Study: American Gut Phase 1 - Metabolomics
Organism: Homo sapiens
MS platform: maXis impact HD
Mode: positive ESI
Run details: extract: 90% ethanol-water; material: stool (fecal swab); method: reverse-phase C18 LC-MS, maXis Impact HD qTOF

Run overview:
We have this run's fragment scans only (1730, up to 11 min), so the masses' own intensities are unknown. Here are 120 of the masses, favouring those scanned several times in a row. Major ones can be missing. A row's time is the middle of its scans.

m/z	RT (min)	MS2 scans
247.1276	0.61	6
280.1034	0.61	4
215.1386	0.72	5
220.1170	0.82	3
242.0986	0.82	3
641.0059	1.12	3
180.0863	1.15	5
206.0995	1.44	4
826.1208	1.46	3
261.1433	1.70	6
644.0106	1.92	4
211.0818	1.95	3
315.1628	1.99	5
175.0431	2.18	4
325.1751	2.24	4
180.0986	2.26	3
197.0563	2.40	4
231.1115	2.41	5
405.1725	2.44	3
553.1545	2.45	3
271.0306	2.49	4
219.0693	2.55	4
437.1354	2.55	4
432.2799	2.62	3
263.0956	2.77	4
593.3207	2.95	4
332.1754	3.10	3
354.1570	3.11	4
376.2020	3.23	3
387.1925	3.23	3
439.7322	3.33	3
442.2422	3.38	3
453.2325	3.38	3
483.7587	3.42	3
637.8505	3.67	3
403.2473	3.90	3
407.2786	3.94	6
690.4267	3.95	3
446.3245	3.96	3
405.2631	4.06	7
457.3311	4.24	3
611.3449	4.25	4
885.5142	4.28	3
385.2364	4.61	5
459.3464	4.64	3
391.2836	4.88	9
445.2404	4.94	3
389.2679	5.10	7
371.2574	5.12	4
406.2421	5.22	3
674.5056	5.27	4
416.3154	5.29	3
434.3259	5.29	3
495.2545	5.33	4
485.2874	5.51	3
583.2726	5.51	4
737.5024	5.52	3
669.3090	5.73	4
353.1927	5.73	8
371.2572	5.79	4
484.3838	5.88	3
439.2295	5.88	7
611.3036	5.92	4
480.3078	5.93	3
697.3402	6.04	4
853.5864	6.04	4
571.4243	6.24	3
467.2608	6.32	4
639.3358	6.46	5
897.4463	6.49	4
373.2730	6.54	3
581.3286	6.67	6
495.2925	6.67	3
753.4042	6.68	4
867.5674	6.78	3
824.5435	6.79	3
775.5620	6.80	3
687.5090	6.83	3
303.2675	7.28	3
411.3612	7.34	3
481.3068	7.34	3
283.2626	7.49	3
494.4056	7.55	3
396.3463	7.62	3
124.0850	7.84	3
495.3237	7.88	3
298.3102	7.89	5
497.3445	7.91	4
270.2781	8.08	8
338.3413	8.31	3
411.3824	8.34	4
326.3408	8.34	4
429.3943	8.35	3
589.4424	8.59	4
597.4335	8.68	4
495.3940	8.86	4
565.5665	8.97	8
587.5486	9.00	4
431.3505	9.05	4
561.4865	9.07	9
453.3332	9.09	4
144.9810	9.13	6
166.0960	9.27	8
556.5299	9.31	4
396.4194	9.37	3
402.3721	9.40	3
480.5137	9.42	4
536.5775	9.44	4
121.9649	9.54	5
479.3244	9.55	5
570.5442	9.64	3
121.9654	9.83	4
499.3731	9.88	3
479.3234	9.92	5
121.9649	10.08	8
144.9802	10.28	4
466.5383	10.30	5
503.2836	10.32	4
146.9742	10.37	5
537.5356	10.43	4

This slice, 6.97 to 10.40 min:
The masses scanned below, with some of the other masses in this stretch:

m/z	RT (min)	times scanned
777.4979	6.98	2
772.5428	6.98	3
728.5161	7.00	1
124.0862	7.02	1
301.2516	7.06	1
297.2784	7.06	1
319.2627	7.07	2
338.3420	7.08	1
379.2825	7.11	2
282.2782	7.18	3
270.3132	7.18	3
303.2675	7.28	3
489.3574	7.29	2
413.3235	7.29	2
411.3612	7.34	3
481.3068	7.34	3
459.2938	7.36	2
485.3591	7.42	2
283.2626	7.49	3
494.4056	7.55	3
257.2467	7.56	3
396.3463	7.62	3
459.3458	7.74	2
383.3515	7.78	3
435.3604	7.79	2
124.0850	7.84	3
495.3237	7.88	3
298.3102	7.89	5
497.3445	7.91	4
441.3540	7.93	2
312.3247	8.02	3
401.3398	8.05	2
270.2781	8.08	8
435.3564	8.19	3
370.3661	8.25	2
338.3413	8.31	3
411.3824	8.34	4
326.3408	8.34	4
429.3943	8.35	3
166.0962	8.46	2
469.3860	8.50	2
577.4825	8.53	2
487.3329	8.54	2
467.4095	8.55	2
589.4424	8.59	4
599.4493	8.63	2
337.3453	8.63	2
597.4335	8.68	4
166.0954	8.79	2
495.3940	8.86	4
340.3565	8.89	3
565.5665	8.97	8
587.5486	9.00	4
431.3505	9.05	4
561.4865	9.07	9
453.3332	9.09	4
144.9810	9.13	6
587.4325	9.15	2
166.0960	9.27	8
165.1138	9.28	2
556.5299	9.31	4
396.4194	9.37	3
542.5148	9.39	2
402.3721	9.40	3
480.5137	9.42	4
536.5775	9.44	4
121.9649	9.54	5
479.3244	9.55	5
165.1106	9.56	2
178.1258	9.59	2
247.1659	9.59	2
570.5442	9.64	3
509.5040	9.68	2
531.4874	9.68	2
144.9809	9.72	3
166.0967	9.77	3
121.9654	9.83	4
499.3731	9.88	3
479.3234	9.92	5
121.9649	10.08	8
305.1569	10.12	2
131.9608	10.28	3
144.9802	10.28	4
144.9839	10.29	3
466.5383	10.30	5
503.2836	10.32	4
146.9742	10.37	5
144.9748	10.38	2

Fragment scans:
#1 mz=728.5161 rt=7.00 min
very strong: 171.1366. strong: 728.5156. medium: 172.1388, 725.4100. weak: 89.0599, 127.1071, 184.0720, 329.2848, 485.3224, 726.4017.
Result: Tentative composition C36H74NO13+. This ion alone may not settle the call. Estimated probability 0.67.

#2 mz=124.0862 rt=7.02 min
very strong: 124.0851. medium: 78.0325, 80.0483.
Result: C6H10N3+; most likely C6H9N3 as [M+H]+. No structure assigned. A better scan would help confirm this. Estimated probability 0.75.
Candidates for C6H9N3 [M+H]+, with the chance of each:
- 2-amino-4,6-dimethylpyrimidine, Cc1cc(C)nc(N)n1: 34%
- 2,5-dimethylpyrimidin-4-amine, Cc1ncc(C)c(N)n1: 19%
- other: 47%

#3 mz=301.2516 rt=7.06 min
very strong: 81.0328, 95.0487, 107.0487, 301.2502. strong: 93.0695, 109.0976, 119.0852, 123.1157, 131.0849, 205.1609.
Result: Tentative composition C21H33O+. Estimated probability 0.83.

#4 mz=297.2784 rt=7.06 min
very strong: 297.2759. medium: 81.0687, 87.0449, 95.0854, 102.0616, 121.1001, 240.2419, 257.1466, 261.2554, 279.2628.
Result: Losses from the precursor: 2 H2O to 261.2554. C19H37O2+; most likely C19H36O2 as [M+H]+. No structure assigned. Estimated probability 0.89.

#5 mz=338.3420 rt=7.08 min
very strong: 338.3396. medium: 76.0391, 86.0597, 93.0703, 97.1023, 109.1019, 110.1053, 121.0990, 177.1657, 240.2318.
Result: Composition C22H44NO+; not identified further. A better scan would help confirm this.

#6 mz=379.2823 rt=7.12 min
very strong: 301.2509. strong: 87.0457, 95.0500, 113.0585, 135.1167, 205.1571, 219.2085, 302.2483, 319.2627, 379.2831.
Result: Tentative composition C23H39O4+. Estimated probability 0.82.

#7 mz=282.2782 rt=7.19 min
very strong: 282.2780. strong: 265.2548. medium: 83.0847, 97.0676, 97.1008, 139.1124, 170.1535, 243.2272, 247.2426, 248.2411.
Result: Composition C18H36NO+; not identified further.

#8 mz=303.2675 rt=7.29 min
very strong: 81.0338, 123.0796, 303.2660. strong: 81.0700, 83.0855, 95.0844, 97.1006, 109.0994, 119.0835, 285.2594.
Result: Composition C21H35O+; not identified further. Estimated probability 1.00.
Candidates for C21H34O [M+H]+, with the chance of each:
- 2-[(8Z,11Z)-heptadeca-8,11-dienyl]furan, CCCCCC=CCC=CCCCCCCCc1ccco1: 11%
- other: 89%

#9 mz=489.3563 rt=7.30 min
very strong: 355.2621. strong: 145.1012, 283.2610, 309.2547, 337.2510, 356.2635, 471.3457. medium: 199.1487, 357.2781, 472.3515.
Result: Losses from the precursor: H2O to 471.3457. C30H49O5+; most likely C30H48O5 as [M+H]+. No structure assigned. Estimated probability 0.72. Likely class: Steroids and steroid derivatives.

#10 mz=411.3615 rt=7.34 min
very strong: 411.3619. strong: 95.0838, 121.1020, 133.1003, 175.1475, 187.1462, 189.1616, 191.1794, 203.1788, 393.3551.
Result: Composition C29H47O+; not identified further. Estimated probability 1.00.

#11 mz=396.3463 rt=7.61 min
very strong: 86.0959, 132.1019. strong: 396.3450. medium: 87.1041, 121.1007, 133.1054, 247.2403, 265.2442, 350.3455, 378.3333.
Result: Tentative: FA 18:1 amide of leucine (C24H45NO3, [M+H]+). Double-bond position and branching are not determined.

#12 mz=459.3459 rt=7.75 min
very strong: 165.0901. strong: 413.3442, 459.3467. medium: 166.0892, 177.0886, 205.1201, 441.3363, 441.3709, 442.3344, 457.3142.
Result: Composition C29H47O4+; not identified further. Estimated probability 0.98. Likely class: Prenol lipids.

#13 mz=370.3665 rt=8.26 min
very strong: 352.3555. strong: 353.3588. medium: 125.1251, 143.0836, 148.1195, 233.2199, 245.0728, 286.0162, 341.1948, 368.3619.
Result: Composition C23H48NO2+; not identified further. Estimated probability 0.98.

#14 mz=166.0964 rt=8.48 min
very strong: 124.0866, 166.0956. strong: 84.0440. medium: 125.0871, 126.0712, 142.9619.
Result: Losses from the precursor: C2H2O to 124.0866. C8H12N3O+; most likely C8H11N3O as [M+H]+. No structure assigned. Estimated probability 0.84. Likely class: Organonitrogen compounds. A better scan would help confirm this.

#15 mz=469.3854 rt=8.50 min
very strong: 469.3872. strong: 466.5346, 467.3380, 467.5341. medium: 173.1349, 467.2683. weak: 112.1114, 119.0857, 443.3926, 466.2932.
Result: Tentative composition C26H54NaO5+. This ion alone may not settle the call.

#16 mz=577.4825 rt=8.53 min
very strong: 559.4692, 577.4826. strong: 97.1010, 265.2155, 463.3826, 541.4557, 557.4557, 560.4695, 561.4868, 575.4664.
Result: Losses from the precursor: H2O to 559.4692. Tentative composition C36H65O5+. A better scan would help confirm this. Estimated probability 0.87.

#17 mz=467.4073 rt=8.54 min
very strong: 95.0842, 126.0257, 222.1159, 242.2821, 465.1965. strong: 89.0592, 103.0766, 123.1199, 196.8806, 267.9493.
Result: Tentative composition C29H55O4+.

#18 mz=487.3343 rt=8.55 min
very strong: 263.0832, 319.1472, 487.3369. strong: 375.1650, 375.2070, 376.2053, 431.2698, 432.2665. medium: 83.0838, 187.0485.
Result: Losses from the precursor: C4H8 to 431.2698. Formula: undetermined. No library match.

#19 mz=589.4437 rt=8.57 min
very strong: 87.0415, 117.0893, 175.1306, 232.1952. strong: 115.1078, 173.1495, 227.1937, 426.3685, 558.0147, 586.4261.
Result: Tentative composition C36H61O6+. A better scan would help confirm this.

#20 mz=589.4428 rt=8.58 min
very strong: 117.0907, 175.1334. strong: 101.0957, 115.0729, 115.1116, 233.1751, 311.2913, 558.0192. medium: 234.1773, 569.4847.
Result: Tentative composition C36H61O6+. A better scan would help confirm this.

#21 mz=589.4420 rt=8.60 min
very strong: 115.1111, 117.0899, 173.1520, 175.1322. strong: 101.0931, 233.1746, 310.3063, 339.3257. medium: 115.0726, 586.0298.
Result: Tentative composition C36H61O6+. A better scan would help confirm this. Estimated probability 0.84.

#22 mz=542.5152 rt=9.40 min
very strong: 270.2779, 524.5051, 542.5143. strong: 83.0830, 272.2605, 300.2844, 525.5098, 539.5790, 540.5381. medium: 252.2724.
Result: Losses from the precursor: H2O to 524.5051. Composition C33H68NO4+; not identified further.

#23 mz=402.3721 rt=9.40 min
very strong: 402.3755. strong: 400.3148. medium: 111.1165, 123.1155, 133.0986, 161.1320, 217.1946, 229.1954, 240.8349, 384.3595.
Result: Losses from the precursor: H2O to 384.3595. Low-mass fragments fit 161.1320 C12H17+, 123.1155 C9H15+, 111.1165 C8H15+. Formula: undetermined. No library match.

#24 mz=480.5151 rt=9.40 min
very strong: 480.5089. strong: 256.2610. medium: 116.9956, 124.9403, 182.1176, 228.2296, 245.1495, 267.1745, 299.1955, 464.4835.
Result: Tentative composition C32H66NO+. A better scan would help confirm this.

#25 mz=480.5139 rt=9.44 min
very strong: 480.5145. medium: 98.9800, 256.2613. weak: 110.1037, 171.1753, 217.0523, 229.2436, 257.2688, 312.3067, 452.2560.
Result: Tentative composition C32H66NO+.

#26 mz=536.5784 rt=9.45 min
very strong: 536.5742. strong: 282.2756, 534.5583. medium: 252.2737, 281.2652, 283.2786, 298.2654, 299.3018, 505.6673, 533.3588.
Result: Tentative composition C36H74NO+. A better scan would help confirm this.

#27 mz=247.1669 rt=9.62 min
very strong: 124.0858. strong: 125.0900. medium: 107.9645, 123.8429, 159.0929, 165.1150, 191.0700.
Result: Composition C12H19N6+; not identified further. A better scan would help confirm this. Estimated probability 0.93.

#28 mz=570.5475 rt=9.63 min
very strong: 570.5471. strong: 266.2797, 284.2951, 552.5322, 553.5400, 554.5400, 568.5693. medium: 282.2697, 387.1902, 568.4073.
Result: Losses from the precursor: H2O to 552.5322. Formula: undetermined. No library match.

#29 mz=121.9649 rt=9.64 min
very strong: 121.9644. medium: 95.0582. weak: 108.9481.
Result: Reads as inorganic or metal-containing ion. A better scan would help confirm this. Estimated probability 0.59.

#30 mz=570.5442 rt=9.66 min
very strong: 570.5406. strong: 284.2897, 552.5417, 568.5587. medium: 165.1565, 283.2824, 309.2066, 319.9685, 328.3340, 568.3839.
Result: Tentative composition C35H72NO4+.

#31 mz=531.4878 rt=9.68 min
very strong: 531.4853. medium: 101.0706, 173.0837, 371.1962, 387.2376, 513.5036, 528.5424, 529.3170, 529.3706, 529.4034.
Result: Tentative composition C32H64N2NaO2+. This ion alone may not settle the call.

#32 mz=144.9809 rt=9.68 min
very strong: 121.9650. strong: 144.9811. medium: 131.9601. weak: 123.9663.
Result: Reads as inorganic or metal-containing ion. Estimated probability 0.80.

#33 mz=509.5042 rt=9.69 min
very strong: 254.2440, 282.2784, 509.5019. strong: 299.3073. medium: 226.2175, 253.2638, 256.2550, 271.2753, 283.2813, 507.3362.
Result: Tentative composition C32H65N2O2+. A better scan would help confirm this.

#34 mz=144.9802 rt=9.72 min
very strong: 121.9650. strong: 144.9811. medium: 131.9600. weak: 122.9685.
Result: Reads as inorganic or metal-containing ion. Estimated probability 0.80.

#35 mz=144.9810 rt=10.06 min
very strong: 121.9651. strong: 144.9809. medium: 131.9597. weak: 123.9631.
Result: Reads as inorganic or metal-containing ion. Estimated probability 0.80.

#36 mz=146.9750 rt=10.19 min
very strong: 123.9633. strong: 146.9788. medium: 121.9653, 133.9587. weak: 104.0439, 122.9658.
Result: Reads as inorganic or metal-containing ion. Estimated probability 0.80.

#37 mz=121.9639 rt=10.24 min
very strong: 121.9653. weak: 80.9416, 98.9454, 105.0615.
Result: Reads as inorganic or metal-containing ion. A better scan would help confirm this. Estimated probability 0.69.

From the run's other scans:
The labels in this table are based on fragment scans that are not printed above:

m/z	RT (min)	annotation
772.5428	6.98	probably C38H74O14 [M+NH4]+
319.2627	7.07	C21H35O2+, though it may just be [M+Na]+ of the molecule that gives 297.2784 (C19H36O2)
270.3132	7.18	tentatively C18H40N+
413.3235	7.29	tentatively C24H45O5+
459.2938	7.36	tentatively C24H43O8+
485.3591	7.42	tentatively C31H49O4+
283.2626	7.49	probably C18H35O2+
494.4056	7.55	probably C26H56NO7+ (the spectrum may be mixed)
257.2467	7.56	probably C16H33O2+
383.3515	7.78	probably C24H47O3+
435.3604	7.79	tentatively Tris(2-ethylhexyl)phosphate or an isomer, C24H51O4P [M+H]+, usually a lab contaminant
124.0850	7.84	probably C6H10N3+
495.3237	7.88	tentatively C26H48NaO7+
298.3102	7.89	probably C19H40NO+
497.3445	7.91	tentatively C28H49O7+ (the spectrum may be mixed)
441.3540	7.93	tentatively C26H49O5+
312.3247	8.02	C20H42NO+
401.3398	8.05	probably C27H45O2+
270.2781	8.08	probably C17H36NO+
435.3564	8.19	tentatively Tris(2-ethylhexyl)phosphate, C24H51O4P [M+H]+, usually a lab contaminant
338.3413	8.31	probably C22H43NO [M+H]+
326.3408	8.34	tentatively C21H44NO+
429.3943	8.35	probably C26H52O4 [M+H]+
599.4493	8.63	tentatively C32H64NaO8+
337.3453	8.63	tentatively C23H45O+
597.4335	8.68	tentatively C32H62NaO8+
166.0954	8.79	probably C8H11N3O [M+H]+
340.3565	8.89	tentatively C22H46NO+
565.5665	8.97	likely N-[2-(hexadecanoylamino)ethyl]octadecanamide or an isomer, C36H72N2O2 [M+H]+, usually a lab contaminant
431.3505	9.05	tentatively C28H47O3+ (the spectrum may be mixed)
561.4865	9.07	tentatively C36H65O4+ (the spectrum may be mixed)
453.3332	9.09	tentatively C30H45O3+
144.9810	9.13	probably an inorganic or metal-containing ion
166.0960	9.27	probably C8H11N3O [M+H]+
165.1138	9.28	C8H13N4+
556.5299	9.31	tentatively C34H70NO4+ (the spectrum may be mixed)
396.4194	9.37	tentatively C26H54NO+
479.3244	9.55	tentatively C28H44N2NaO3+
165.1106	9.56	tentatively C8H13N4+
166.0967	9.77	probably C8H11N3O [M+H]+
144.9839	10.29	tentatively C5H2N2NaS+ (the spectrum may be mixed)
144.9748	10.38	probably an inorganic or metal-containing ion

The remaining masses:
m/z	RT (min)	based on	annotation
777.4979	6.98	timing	probably [M+Na]+ of the molecule that gives 772.5428 (C38H74O14)
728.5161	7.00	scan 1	tentatively C36H74NO13+
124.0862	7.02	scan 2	probably C6H9N3 [M+H]+
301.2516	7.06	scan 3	tentatively C21H33O+
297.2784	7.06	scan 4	probably C19H36O2 [M+H]+
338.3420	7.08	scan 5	probably C22H44NO+
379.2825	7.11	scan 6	tentatively C23H39O4+
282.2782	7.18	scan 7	probably C18H36NO+
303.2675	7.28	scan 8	C21H35O+
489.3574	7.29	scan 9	probably C30H48O5 [M+H]+
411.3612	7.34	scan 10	C29H47O+
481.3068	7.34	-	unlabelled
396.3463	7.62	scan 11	tentatively FA 18:1 amide of leucine or an isomer, C24H45NO3 [M+H]+
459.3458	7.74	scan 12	C29H47O4+
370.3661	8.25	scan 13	C23H48NO2+
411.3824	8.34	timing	probably [M+H-H2O]+ of the molecule that gives 429.3943 (C26H52O4)
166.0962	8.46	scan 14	probably C8H11N3O [M+H]+
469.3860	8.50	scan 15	tentatively C26H54NaO5+
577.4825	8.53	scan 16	tentatively C36H65O5+
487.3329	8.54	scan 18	unlabelled
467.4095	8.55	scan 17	tentatively C29H55O4+
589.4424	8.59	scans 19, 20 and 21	tentatively C36H61O6+
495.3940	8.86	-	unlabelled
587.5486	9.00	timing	probably [M+Na]+ of the molecule that gives 565.5665 (likely N-[2-(hexadecanoylamino)ethyl]octadecanamide or an isomer), usually a lab contaminant
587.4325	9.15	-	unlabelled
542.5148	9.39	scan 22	probably C33H68NO4+
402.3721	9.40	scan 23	unlabelled
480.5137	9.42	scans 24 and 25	tentatively C32H66NO+
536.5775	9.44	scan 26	tentatively C36H74NO+
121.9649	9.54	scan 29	probably an inorganic or metal-containing ion
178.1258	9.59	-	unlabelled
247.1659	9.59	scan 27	probably C12H19N6+
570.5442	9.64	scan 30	tentatively C35H72NO4+
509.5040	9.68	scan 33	tentatively C32H65N2O2+
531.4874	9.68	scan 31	tentatively C32H64N2NaO2+
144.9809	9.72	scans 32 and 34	probably an inorganic or metal-containing ion
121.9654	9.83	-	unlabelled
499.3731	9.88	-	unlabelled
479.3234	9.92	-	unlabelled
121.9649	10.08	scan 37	probably an inorganic or metal-containing ion
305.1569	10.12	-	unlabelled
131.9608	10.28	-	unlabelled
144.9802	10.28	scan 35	probably an inorganic or metal-containing ion
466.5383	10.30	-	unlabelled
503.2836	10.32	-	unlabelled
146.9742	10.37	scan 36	probably an inorganic or metal-containing ion

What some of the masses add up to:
- At 6.98 min, 2 masses probably come from one molecule, C38H74O14: 772.5428 [M+NH4]+ and 777.4979 [M+Na]+.
- At 8.35 min, 2 masses probably come from one molecule, C26H52O4: 429.3943 [M+H]+ and 411.3824 [M+H-H2O]+.
- At 8.97 min, 2 masses probably come from one molecule, likely N-[2-(hexadecanoylamino)ethyl]octadecanamide or an isomer (C36H72N2O2), usually a lab contaminant: 565.5665 [M+H]+ and 587.5486 [M+Na]+.